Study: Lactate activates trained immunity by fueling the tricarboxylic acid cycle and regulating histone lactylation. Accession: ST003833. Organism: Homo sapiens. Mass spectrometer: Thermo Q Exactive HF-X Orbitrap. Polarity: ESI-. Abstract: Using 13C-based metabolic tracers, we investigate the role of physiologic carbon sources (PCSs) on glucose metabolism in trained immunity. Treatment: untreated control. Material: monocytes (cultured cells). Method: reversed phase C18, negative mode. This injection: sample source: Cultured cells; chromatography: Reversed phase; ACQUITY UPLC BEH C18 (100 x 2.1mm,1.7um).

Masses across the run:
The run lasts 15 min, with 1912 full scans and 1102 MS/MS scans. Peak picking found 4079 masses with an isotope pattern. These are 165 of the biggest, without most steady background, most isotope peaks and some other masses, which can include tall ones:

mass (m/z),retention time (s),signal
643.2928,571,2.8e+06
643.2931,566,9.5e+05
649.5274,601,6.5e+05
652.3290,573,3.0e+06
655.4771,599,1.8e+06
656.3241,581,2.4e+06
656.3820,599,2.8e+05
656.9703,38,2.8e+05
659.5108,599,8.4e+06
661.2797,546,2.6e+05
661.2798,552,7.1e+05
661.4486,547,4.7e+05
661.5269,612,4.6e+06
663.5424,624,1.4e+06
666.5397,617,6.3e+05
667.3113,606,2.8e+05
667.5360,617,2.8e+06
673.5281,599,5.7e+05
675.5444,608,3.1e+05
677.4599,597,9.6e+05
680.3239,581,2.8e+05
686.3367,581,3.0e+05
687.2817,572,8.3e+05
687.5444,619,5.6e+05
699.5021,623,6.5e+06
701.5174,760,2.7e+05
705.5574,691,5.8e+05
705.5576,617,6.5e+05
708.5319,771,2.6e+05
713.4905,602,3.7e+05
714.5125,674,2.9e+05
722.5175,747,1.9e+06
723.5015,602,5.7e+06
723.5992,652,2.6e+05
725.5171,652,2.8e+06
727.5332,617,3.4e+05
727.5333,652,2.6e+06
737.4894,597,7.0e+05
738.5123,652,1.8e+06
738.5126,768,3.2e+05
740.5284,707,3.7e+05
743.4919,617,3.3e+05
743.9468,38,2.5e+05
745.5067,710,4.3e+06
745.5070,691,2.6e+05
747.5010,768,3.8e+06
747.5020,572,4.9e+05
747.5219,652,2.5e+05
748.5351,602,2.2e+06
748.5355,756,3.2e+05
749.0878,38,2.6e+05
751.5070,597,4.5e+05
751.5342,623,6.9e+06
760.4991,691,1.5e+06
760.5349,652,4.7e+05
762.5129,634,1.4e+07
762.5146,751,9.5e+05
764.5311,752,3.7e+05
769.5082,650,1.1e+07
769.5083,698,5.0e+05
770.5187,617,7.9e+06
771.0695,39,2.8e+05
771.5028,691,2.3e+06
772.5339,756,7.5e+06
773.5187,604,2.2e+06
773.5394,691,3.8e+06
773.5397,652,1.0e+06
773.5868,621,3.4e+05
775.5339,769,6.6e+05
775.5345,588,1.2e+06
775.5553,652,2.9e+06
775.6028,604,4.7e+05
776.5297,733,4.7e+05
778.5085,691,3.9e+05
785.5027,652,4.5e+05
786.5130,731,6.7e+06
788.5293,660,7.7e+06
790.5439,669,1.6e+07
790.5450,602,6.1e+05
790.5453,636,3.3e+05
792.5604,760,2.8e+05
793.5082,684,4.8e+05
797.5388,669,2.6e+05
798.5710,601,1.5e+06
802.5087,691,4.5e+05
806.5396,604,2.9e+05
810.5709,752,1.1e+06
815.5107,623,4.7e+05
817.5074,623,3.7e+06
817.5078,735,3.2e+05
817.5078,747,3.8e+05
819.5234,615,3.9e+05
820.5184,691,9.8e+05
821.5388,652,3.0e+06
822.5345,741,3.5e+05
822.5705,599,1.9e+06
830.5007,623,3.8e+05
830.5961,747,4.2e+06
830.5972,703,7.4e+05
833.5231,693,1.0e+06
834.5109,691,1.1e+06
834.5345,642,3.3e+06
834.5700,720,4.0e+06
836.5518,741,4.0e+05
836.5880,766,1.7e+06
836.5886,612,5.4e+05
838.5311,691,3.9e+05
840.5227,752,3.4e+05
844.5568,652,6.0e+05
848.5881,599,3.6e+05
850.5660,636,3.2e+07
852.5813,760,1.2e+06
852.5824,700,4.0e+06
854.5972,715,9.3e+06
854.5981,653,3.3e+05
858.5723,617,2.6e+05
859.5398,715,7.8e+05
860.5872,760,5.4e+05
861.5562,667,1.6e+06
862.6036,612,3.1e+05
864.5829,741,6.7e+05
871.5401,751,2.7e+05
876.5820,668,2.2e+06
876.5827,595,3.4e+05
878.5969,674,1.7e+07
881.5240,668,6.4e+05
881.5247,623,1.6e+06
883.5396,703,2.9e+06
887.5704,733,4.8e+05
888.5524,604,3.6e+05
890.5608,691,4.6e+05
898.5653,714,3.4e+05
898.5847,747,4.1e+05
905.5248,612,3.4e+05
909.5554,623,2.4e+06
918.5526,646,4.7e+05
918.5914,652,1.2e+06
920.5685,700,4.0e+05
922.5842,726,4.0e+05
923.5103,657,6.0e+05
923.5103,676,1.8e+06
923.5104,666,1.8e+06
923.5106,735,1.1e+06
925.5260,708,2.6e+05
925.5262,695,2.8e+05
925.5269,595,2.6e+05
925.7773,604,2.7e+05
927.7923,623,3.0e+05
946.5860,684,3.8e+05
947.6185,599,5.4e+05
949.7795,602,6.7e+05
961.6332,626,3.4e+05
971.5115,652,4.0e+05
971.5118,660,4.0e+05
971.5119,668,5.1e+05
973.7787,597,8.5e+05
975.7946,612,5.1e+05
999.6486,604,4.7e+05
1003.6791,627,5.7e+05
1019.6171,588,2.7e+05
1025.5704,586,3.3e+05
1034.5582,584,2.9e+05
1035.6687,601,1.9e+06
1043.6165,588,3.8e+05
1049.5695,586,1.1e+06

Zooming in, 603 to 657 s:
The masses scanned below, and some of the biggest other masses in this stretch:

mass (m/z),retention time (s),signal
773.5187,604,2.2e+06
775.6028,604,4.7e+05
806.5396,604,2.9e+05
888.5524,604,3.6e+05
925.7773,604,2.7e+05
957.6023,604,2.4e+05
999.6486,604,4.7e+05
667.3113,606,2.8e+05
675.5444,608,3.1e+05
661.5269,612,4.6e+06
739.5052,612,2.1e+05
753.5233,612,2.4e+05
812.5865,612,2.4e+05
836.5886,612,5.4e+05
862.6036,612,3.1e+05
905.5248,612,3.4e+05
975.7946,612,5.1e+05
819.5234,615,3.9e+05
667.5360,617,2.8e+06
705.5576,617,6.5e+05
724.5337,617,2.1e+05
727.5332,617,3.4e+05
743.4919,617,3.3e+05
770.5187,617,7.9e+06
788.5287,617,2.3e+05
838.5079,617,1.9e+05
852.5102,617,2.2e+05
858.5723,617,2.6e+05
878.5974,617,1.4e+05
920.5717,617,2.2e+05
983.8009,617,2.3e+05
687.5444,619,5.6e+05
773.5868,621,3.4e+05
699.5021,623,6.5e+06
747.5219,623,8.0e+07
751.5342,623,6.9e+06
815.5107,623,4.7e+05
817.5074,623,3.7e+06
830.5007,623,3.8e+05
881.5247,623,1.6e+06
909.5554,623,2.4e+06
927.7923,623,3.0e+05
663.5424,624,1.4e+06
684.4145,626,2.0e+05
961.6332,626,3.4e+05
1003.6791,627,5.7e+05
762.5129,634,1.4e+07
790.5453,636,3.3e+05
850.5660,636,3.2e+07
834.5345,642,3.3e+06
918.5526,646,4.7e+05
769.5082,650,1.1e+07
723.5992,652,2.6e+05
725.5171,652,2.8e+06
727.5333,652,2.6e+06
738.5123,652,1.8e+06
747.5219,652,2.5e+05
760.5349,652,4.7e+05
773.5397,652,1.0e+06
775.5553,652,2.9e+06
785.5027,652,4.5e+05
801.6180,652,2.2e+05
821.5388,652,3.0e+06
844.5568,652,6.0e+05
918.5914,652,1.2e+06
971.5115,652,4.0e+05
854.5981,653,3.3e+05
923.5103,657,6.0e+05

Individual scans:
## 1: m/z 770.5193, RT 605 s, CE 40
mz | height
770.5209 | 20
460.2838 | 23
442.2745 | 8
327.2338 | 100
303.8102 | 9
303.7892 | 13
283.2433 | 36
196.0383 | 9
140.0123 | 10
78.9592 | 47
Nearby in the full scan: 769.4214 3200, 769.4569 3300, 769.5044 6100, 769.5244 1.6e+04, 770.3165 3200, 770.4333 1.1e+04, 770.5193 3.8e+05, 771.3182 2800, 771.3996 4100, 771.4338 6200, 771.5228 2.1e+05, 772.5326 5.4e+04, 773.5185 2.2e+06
C45H73NO7P-; most likely C45H74NO7P as [M-H]-. No structure assigned. Class: Glycerophospholipids.
Peak formulas, by exact mass:
78.9592 = O3P-
140.0123 = C2H7NO4P-
196.0383 = C5H11NO5P-
283.2433 = C21H31-
327.2338 = C22H31O2-
442.2745 = C23H41NO5P-
460.2838 = C23H43NO6P-
770.5209 = precursor

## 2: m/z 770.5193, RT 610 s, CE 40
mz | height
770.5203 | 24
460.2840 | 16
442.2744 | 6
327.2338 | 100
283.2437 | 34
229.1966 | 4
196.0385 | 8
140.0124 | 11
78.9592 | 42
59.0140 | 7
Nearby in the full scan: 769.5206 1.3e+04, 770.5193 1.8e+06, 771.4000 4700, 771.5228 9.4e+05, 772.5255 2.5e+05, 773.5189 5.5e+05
Ion formula C45H73NO7P-; adduct and structure open. Class: Glycerophospholipids.
Peak formulas, by exact mass:
59.0140 = C2H3O2-
78.9592 = O3P-
140.0124 = C2H7NO4P-
196.0385 = C5H11NO5P-
229.1966 = C17H25-
283.2437 = C21H31-
327.2338 = C22H31O2-
442.2744 = C23H41NO5P-
460.2840 = C23H43NO6P-
770.5203 = precursor

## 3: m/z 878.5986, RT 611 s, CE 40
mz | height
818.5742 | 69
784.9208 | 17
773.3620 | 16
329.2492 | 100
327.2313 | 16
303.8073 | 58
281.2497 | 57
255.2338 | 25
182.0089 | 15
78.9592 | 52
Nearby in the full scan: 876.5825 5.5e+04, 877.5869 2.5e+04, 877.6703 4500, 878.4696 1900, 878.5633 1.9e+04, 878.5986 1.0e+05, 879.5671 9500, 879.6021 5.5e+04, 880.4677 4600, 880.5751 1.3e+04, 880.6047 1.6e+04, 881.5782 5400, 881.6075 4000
Lipid: PC 18:1_22:5 (C48H84NO8P, [M+HCOO]-). Double-bond positions are not determined.
Peak formulas, by exact mass:
78.9592 = O3P-
182.0089 = C7H4NO5-
255.2338 = C16H31O2-
281.2497 = C18H33O2-
327.2313 = C15H36O5P-
329.2492 = C22H33O2-
818.5742 = C47H81NO8P- (C2H4O2 lost)

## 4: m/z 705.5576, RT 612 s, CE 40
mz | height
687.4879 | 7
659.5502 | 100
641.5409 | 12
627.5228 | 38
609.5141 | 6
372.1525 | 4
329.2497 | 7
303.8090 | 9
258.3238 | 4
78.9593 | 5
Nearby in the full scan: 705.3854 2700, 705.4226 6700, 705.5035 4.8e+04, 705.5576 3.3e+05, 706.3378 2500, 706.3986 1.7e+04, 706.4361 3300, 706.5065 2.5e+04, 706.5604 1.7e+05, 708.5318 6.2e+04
Losses from the precursor: CH2O2 to 659.5502. Candidate ion formulas, none certain: C38H78N2O7P- 0.25.

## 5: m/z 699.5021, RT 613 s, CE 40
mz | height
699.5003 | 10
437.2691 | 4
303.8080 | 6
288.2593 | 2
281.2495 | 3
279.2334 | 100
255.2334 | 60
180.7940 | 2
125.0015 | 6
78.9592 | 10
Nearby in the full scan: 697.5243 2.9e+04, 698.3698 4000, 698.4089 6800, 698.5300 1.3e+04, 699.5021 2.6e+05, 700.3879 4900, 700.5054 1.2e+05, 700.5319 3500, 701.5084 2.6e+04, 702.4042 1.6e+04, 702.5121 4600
C39H72O8P-; most likely C39H73O8P as [M-H]-. No structure assigned.
Peak formulas, by exact mass:
78.9592 = O3P-
125.0015 = C2H6O4P-
255.2334 = C16H31O2-
279.2334 = C18H31O2-
699.5003 = precursor

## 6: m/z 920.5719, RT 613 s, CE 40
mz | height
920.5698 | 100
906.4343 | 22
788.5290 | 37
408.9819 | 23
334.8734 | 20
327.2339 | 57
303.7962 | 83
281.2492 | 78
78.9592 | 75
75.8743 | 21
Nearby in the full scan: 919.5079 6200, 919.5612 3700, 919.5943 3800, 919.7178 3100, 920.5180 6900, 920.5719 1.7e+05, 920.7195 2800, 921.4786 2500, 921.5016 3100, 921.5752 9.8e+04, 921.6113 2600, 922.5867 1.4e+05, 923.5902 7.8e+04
Best ion formula, uncertain: C50H83NO12P-.

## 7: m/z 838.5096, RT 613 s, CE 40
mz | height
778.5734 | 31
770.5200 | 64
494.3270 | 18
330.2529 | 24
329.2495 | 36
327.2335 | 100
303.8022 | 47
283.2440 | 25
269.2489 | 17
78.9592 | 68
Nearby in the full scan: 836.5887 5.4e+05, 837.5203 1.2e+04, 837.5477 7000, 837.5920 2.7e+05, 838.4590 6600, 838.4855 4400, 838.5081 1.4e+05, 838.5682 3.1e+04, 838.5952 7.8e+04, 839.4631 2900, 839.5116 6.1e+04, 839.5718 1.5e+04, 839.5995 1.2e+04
Appears at about the same time as scan 1, and the two masses fit one molecule, C45H74NO7P, as [M-H]- there and [M-H+HCOONa]- here. Probably PE O-40:9, C45H74NO7P, as [M-H+HCOONa]-. Another ion of the same compound would help confirm this.
Peak formulas, by exact mass:
78.9592 = O3P-
269.2489 = C17H33O2-
283.2440 = C21H31-
327.2335 = C22H31O2-
329.2495 = C22H33O2-

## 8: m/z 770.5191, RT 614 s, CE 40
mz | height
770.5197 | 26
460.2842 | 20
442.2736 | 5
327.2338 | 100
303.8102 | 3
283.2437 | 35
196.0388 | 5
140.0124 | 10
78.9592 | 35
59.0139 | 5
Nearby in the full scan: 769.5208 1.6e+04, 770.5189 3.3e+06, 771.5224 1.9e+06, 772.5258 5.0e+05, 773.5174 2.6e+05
Comes out with scan 7, and together they fit one molecule, C45H74NO7P, as [M-H+HCOONa]- there and [M-H]- here. So this ion is probably C45H73NO7P-.
Peak formulas, by exact mass:
59.0139 = C2H3O2-
78.9592 = O3P-
140.0124 = C2H7NO4P-
196.0388 = C5H11NO5P-
283.2437 = C21H31-
327.2338 = C22H31O2-
442.2736 = C23H41NO5P-
460.2842 = C23H43NO6P-
770.5197 = precursor

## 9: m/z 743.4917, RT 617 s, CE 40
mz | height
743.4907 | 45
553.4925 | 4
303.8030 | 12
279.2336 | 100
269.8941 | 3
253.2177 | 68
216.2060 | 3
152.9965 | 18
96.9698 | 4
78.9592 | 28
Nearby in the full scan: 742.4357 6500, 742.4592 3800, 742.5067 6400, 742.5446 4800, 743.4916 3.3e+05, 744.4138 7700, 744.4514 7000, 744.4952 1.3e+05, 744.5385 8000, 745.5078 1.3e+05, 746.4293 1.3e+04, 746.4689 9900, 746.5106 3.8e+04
phosphatidylglycerol (or its isomer BMP); PG 16:1_18:2; C40H73O10P; [M-H]-.
Peak formulas, by exact mass:
78.9592 = O3P-
152.9965 = C3H6O5P-
253.2177 = C16H29O2-
279.2336 = C18H31O2-
743.4907 = precursor

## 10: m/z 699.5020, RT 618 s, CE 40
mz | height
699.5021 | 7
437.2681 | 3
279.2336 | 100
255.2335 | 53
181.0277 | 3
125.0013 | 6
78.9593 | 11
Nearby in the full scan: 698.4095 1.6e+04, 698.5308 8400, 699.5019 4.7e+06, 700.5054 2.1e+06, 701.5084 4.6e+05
C39H72O8P-; most likely C39H73O8P as [M-H]-. No structure assigned.
Peak formulas, by exact mass:
78.9593 = O3P-
125.0013 = C2H6O4P-
255.2335 = C16H31O2-
279.2336 = C18H31O2-
699.5021 = precursor

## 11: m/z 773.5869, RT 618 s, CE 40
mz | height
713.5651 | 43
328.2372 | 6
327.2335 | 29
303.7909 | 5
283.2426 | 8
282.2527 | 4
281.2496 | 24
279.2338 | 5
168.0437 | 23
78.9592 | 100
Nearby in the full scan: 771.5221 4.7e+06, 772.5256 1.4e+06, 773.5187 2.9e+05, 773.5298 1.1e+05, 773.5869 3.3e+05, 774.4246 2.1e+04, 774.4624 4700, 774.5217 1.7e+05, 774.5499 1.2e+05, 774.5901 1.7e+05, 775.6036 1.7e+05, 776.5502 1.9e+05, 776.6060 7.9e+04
C42H82N2O8P-; most likely C41H81N2O6P as [M+HCOO]-. No structure assigned.
Peak formulas, by exact mass:
78.9592 = O3P-
168.0437 = C4H11NO4P-
279.2338 = C18H31O2-
281.2496 = C18H33O2-
283.2426 = C21H31-
327.2335 = C22H31O2-
713.5651 = C40H78N2O6P- (C2H4O2 lost)

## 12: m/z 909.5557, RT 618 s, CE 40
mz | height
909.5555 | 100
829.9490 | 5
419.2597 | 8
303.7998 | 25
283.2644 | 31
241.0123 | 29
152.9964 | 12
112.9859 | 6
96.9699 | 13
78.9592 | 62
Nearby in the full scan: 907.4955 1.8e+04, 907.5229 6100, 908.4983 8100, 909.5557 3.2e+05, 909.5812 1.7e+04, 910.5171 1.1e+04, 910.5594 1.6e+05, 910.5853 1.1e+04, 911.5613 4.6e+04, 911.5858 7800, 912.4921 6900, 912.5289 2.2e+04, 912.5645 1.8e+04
Lipid: PI 40:6 (C49H83O13P, [M-H]-).
Peak formulas, by exact mass:
78.9592 = O3P-
96.9699 = H2O4P-
152.9964 = C3H6O5P-
241.0123 = C6H10O8P-
283.2644 = C18H35O2-
419.2597 = C28H35O3-
909.5555 = precursor

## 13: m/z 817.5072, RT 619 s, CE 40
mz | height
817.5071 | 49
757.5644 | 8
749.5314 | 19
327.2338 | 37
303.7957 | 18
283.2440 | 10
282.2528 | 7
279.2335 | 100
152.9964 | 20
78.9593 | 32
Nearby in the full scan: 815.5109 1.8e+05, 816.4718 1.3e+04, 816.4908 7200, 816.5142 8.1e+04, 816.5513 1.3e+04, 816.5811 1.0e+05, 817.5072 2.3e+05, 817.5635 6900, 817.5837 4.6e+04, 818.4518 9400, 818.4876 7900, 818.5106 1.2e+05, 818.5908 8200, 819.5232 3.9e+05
[M-H]- of PG 18:2_22:6, C46H75O10P (rule-based lipid annotation). Double-bond positions are not determined.
Peak formulas, by exact mass:
78.9593 = O3P-
152.9964 = C3H6O5P-
279.2335 = C18H31O2-
283.2440 = C21H31-
327.2338 = C22H31O2-
817.5071 = precursor

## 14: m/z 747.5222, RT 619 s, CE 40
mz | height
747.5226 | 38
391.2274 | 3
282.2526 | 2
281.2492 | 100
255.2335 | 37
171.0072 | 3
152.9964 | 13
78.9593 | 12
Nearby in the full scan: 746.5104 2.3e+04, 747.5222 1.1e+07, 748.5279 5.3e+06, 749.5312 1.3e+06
[M-H]- of PG 16:0_18:1, C40H77O10P (rule-based lipid annotation).
Peak formulas, by exact mass:
78.9593 = O3P-
152.9964 = C3H6O5P-
255.2335 = C16H31O2-
281.2492 = C18H33O2-
747.5226 = precursor

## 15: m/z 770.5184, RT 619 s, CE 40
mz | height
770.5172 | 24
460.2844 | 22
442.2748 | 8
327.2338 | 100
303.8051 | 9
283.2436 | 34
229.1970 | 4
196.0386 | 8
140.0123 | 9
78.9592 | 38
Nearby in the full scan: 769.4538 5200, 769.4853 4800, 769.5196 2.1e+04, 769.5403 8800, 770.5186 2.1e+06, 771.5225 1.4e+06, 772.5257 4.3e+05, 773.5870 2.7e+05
Elutes with scan 7, and the two masses fit one molecule, C45H74NO7P, as [M-H+HCOONa]- there and [M-H]- here. The ion is then C45H73NO7P-.
Peak formulas, by exact mass:
78.9592 = O3P-
140.0123 = C2H7NO4P-
196.0386 = C5H11NO5P-
229.1970 = C17H25-
283.2436 = C21H31-
327.2338 = C22H31O2-
442.2748 = C23H41NO5P-
770.5172 = precursor

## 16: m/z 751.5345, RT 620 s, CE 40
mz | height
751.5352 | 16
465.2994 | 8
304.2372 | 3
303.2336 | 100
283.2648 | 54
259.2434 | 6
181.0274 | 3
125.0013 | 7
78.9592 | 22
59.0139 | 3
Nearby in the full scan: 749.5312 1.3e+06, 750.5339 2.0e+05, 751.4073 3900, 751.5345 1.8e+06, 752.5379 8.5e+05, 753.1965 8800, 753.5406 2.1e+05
C43H76O8P-; most likely C43H77O8P as [M-H]-. No structure assigned. Class: Glycerophospholipids.
Peak formulas, by exact mass:
78.9592 = O3P-
125.0013 = C2H6O4P-
259.2434 = C19H31-
283.2648 = C18H35O2-
303.2336 = C20H31O2-
465.2994 = C23H46O7P-
751.5352 = precursor
Ranked candidates for C43H77O8P [M-H]-:
CCCCCC=CCC=CCC=CCC=CCCCC(=O)OC(COC(=O)CCCCCCCCCCCCCCCCC)COP(=O)(O)OCC: 46%
CCCCCC=CCC=CCC=CCCCCCCCCC(=O)OC(COC(=O)CCCCCCCC=CCCCCCC)COP(=O)(O)OCC: 14%
CCC=CCC=CCC=CCC=CCCCCC(=O)OC(COC(=O)CCCCCCCCCCCCCCCCCCC)COP(=O)(O)OCC: 6%
CCC=CCC=CCC=CCC=CCCCCCCC(=O)OC(COC(=O)CCCCCCCCCCCCCCCCCC)COP(=O)(O)OC: 4%
other: 30%

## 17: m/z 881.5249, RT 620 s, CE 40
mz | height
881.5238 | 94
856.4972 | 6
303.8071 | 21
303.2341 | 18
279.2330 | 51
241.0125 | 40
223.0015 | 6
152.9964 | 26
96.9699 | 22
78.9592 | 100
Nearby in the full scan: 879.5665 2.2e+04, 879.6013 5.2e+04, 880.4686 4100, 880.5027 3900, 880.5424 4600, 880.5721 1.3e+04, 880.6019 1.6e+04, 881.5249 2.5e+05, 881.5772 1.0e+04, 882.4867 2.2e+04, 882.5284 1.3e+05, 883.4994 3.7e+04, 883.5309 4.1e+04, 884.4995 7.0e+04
Fragments are those of a phosphatidylinositol. Mass fits PI 18:2_20:4, C47H79O13P, as [M-H]-.
Peak formulas, by exact mass:
78.9592 = O3P-
96.9699 = H2O4P-
152.9964 = C3H6O5P-
223.0015 = C6H8O7P-
241.0125 = C6H10O8P-
279.2330 = C18H31O2-
303.2341 = C20H31O2-
881.5238 = precursor

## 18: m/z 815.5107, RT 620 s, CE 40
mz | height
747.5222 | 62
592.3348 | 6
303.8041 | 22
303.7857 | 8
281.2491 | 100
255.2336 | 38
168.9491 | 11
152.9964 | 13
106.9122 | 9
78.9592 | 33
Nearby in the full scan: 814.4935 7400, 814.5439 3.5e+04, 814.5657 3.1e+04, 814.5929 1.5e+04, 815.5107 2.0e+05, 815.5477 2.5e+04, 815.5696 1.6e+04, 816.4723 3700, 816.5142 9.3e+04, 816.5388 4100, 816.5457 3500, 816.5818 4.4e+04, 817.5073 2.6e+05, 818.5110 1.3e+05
Comes out with scan 14, and together they fit one molecule, C40H77O10P, as [M-H]- there and [M-H+HCOONa]- here. That would make the ion C41H77NaO12P-.
Peak formulas, by exact mass:
78.9592 = O3P-
255.2336 = C16H31O2-
281.2491 = C18H33O2-

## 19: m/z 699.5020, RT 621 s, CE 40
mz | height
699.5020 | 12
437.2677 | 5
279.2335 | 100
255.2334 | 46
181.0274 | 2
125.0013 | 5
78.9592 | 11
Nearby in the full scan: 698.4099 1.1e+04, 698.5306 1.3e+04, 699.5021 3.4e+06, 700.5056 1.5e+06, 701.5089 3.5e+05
C39H72O8P-; most likely C39H73O8P as [M-H]-. No structure assigned. Class: Glycerophospholipids.
Peak formulas, by exact mass:
78.9592 = O3P-
125.0013 = C2H6O4P-
255.2334 = C16H31O2-
279.2335 = C18H31O2-
437.2677 = C21H42O7P-
699.5020 = precursor

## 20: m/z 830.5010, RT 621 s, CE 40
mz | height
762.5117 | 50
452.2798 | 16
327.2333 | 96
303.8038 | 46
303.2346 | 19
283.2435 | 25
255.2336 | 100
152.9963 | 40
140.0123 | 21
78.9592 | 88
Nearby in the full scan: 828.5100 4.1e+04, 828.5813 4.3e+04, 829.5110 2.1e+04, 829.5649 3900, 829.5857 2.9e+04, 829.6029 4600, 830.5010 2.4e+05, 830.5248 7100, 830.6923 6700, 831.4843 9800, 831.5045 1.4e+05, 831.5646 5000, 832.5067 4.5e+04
[M-H+HCOONa]- of PE 38:6, C43H74NO8P. Another ion of the same compound would help confirm this.
Peak formulas, by exact mass:
78.9592 = O3P-
255.2336 = C16H31O2-
283.2435 = C21H31-
303.2346 = C20H31O2-
327.2333 = C22H31O2-

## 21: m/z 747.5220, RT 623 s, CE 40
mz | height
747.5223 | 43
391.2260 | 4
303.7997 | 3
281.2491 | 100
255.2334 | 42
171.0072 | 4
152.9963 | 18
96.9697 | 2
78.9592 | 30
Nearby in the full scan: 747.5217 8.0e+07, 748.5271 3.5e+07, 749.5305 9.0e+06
Lipid: PG 16:0_18:1 (C40H77O10P, [M-H]-). Double-bond positions are not determined.
Peak formulas, by exact mass:
78.9592 = O3P-
152.9963 = C3H6O5P-
255.2334 = C16H31O2-
281.2491 = C18H33O2-
747.5223 = precursor

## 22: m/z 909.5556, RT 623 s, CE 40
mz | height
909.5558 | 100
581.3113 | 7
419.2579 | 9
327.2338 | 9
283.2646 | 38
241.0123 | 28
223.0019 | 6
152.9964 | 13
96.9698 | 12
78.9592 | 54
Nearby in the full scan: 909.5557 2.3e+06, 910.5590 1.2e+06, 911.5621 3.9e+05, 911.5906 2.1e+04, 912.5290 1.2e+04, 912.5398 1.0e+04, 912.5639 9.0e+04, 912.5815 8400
[M-H]- of PI 18:0_22:6, C49H83O13P (rule-based lipid annotation).
Peak formulas, by exact mass:
78.9592 = O3P-
96.9698 = H2O4P-
152.9964 = C3H6O5P-
223.0019 = C6H8O7P-
241.0123 = C6H10O8P-
283.2646 = C18H35O2-
327.2338 = C22H31O2-
581.3113 = C27H50O11P-
909.5558 = precursor

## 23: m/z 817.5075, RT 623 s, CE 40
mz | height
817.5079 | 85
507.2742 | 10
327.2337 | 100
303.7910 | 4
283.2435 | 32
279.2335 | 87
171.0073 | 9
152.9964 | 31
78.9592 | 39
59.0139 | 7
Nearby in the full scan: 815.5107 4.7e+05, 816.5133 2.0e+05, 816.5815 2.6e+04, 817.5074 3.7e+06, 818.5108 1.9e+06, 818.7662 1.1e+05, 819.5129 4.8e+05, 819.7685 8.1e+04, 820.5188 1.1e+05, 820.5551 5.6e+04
[M-H]- of PG 18:2_22:6, C46H75O10P (rule-based lipid annotation).
Peak formulas, by exact mass:
59.0139 = C2H3O2-
78.9592 = O3P-
152.9964 = C3H6O5P-
171.0073 = C3H8O6P-
279.2335 = C18H31O2-
283.2435 = C21H31-
327.2337 = C22H31O2-
817.5079 = precursor

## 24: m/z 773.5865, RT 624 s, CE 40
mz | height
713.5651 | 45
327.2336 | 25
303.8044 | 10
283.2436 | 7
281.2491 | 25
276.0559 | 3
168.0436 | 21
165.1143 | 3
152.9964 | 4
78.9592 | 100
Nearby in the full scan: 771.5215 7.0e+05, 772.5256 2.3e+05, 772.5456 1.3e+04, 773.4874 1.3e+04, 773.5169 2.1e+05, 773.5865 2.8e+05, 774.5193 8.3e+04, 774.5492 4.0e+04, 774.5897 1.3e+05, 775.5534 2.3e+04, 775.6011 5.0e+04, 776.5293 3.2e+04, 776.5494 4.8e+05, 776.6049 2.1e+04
Fragments are those of a sphingomyelin. Mass fits SM 36:2;O2, C41H81N2O6P, as [M+HCOO]-.
Peak formulas, by exact mass:
78.9592 = O3P-
152.9964 = C3H6O5P-
168.0436 = C4H11NO4P-
281.2491 = C18H33O2-
283.2436 = C21H31-
327.2336 = C22H31O2-
713.5651 = C40H78N2O6P- (C2H4O2 lost)

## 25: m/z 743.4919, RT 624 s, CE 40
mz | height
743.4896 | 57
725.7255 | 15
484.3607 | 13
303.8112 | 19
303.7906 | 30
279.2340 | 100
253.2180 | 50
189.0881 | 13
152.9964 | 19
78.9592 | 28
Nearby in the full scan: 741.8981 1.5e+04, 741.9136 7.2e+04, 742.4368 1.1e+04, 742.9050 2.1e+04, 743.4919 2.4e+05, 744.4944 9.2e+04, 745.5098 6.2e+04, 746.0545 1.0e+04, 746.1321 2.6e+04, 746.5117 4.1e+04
PG 16:1_18:2, C40H73O10P, [M-H]-; phosphatidylglycerol (or its isomer BMP) by its class-specific fragments.
Peak formulas, by exact mass:
78.9592 = O3P-
152.9964 = C3H6O5P-
253.2180 = C16H29O2-
279.2340 = C18H31O2-
743.4896 = precursor

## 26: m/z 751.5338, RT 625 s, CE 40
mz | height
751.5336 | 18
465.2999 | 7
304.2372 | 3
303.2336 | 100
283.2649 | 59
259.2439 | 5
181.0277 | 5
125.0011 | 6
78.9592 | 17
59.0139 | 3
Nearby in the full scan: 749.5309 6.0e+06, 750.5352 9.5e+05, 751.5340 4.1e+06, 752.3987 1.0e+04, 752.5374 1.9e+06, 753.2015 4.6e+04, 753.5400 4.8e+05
C43H76O8P-; most likely C43H77O8P as [M-H]-. No structure assigned.
Peak formulas, by exact mass:
78.9592 = O3P-
125.0011 = C2H6O4P-
181.0277 = C5H10O5P-
259.2439 = C19H31-
283.2649 = C18H35O2-
303.2336 = C20H31O2-
465.2999 = C23H46O7P-
751.5336 = precursor
Ranked candidates for C43H77O8P [M-H]-:
CCCCCC=CCC=CCC=CCC=CCCCC(=O)OC(COC(=O)CCCCCCCCCCCCCCCCC)COP(=O)(O)OCC: 46%
CCCCCC=CCC=CCC=CCCCCCCCCC(=O)OC(COC(=O)CCCCCCCC=CCCCCCC)COP(=O)(O)OCC: 14%
CCC=CCC=CCC=CCC=CCCCCC(=O)OC(COC(=O)CCCCCCCCCCCCCCCCCCC)COP(=O)(O)OCC: 6%
CCC=CCC=CCC=CCC=CCCCCCCC(=O)OC(COC(=O)CCCCCCCCCCCCCCCCCC)COP(=O)(O)OC: 4%
other: 30%

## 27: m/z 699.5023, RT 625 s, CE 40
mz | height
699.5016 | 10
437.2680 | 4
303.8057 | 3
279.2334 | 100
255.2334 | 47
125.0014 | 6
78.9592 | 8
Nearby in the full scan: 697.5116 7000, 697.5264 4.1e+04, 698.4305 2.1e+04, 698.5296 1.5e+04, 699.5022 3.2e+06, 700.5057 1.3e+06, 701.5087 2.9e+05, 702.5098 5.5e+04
C39H72O8P-; most likely C39H73O8P as [M-H]-. No structure assigned. Class: Glycerophospholipids.
Peak formulas, by exact mass:
78.9592 = O3P-
125.0014 = C2H6O4P-
255.2334 = C16H31O2-
279.2334 = C18H31O2-
437.2680 = C21H42O7P-
699.5016 = precursor

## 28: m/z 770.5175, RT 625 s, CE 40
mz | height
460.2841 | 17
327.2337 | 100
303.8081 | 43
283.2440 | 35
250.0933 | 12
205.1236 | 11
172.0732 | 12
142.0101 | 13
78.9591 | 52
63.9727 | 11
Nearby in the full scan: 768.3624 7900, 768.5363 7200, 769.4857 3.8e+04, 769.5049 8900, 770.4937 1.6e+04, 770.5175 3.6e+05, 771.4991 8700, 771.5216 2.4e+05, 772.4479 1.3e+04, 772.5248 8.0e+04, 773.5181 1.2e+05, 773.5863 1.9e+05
This mass peaks at the same time as that of scan 7, and the two masses fit one molecule, C45H74NO7P, as [M-H+HCOONa]- there and [M-H]- here. So this ion is probably C45H73NO7P-.
Peak formulas, by exact mass:
78.9591 = O3P-
205.1236 = C13H17O2-
283.2440 = C21H31-
327.2337 = C22H31O2-
460.2841 = C23H43NO6P-
Ranked candidates for C45H74NO7P [M-H]-:
CCC=CCC=CCC=CCC=CCC=CCC=CCCC(=O)NCCOP(=O)(O)OCC(O)COC=CCCCCCCC=CCC=CCCCCC: 9%
other: 91%

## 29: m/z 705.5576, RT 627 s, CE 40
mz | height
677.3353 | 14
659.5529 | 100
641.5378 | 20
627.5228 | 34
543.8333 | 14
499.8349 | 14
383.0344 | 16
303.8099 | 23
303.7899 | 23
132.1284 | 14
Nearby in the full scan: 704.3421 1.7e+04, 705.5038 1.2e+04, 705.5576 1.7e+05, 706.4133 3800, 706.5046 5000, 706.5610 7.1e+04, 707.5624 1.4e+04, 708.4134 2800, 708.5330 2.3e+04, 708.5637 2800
Losses from the precursor: CH2O2 + H2O to 641.5378. Candidate ion formulas, none certain: C38H78N2O7P- 0.09.

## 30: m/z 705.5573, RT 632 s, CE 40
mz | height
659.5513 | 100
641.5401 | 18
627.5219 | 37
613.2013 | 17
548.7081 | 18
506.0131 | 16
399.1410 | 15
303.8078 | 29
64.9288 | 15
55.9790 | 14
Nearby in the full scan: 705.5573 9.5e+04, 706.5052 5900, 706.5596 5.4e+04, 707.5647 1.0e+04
Losses from the precursor: CH2O2 + H2O to 641.5401. Candidate ion formulas, none certain: C40H73N4O6- 0.08.

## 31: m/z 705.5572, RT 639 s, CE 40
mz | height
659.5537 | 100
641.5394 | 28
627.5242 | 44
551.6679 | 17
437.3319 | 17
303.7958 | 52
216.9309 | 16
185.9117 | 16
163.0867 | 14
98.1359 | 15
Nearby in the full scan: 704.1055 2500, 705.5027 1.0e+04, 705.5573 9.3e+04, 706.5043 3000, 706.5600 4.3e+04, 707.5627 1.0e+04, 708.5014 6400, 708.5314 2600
Losses from the precursor: CH2O2 + H2O to 641.5394.

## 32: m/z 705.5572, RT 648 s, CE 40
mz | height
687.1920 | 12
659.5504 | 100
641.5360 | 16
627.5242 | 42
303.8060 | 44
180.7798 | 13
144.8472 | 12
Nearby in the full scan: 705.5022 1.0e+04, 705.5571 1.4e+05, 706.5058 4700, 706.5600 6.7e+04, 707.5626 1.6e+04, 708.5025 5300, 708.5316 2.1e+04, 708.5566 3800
Losses from the precursor: CH2O2 to 659.5504, CH2O2 + H2O to 641.5360.

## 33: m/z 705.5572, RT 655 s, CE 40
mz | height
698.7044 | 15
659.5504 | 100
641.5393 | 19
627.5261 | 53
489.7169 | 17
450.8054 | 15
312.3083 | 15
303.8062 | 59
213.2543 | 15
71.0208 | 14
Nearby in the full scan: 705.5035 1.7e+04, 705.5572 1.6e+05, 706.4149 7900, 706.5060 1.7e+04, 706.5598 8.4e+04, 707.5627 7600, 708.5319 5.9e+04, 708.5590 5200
Losses from the precursor: CH2O2 to 659.5504, CH2O2 + H2O to 641.5393.

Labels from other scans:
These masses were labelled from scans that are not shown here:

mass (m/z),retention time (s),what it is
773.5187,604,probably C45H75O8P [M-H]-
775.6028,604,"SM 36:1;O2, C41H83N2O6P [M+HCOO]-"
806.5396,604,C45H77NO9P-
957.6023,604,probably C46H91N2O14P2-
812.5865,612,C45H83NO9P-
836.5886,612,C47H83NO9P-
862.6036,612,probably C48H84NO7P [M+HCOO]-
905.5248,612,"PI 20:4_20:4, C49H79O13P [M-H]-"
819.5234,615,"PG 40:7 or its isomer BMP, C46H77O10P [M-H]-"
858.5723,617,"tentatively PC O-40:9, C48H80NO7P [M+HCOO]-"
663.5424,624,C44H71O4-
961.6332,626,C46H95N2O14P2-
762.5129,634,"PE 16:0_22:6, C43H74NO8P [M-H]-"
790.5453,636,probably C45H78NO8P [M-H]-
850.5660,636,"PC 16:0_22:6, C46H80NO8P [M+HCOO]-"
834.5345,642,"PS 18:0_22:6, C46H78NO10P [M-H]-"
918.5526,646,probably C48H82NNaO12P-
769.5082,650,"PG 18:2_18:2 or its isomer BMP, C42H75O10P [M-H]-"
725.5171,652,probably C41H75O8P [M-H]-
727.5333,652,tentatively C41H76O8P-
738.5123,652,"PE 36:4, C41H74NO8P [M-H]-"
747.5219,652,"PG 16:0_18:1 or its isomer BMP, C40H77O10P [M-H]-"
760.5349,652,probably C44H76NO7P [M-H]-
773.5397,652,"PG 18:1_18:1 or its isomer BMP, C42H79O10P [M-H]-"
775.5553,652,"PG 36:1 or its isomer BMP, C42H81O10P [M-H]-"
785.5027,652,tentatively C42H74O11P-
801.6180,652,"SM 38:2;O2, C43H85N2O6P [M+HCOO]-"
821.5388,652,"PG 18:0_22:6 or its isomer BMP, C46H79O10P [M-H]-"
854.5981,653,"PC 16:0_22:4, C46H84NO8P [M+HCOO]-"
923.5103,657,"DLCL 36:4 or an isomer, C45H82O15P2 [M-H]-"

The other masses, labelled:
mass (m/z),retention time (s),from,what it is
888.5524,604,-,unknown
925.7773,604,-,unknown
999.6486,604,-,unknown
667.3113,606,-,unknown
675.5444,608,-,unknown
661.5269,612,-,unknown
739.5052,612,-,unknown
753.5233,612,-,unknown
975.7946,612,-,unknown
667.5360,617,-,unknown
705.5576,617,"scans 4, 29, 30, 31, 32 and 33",unknown
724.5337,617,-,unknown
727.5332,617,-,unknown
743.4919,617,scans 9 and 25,"PG 16:1_18:2 or its isomer BMP, C40H73O10P [M-H]-"
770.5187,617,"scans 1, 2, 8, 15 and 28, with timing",probably [M-H]- of the molecule that gives 838.5079 (likely PE O-40:9)
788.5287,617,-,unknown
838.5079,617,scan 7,"likely PE O-40:9, C45H74NO7P [M-H+HCOONa]-"
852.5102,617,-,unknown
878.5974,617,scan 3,"PC 18:1_22:5, C48H84NO8P [M+HCOO]-"
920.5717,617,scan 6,tentatively C50H83NO12P-
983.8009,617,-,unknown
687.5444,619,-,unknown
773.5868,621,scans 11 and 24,"SM 36:2;O2, C41H81N2O6P [M+HCOO]-"
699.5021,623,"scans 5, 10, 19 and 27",probably C39H73O8P [M-H]-
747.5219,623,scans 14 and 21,"PG 16:0_18:1 or its isomer BMP, C40H77O10P [M-H]-"
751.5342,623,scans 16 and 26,probably C43H77O8P [M-H]-
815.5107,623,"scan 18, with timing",probably [M-H+HCOONa]- of the molecule that gives 747.5219 (PG 16:0_18:1 or its isomer BMP)
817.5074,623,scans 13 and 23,"PG 18:2_22:6 or its isomer BMP, C46H75O10P [M-H]-"
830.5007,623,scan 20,"likely PE 38:6, C43H74NO8P [M-H+HCOONa]-"
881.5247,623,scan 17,"PI 18:2_20:4, C47H79O13P [M-H]-"
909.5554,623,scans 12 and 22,"PI 40:6, C49H83O13P [M-H]-"
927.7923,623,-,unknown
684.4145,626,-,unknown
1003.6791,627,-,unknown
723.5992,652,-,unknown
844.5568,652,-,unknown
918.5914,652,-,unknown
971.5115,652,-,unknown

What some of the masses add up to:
- At 617 s, 2 masses probably come from one molecule, likely PE O-40:9 (C45H74NO7P): 838.5079 [M-H+HCOONa]- and 770.5187 [M-H]-.
- At 623 s, 2 masses probably come from one molecule, PG 16:0_18:1 or its isomer BMP (C40H77O10P): 747.5219 [M-H]- and 815.5107 [M-H+HCOONa]-.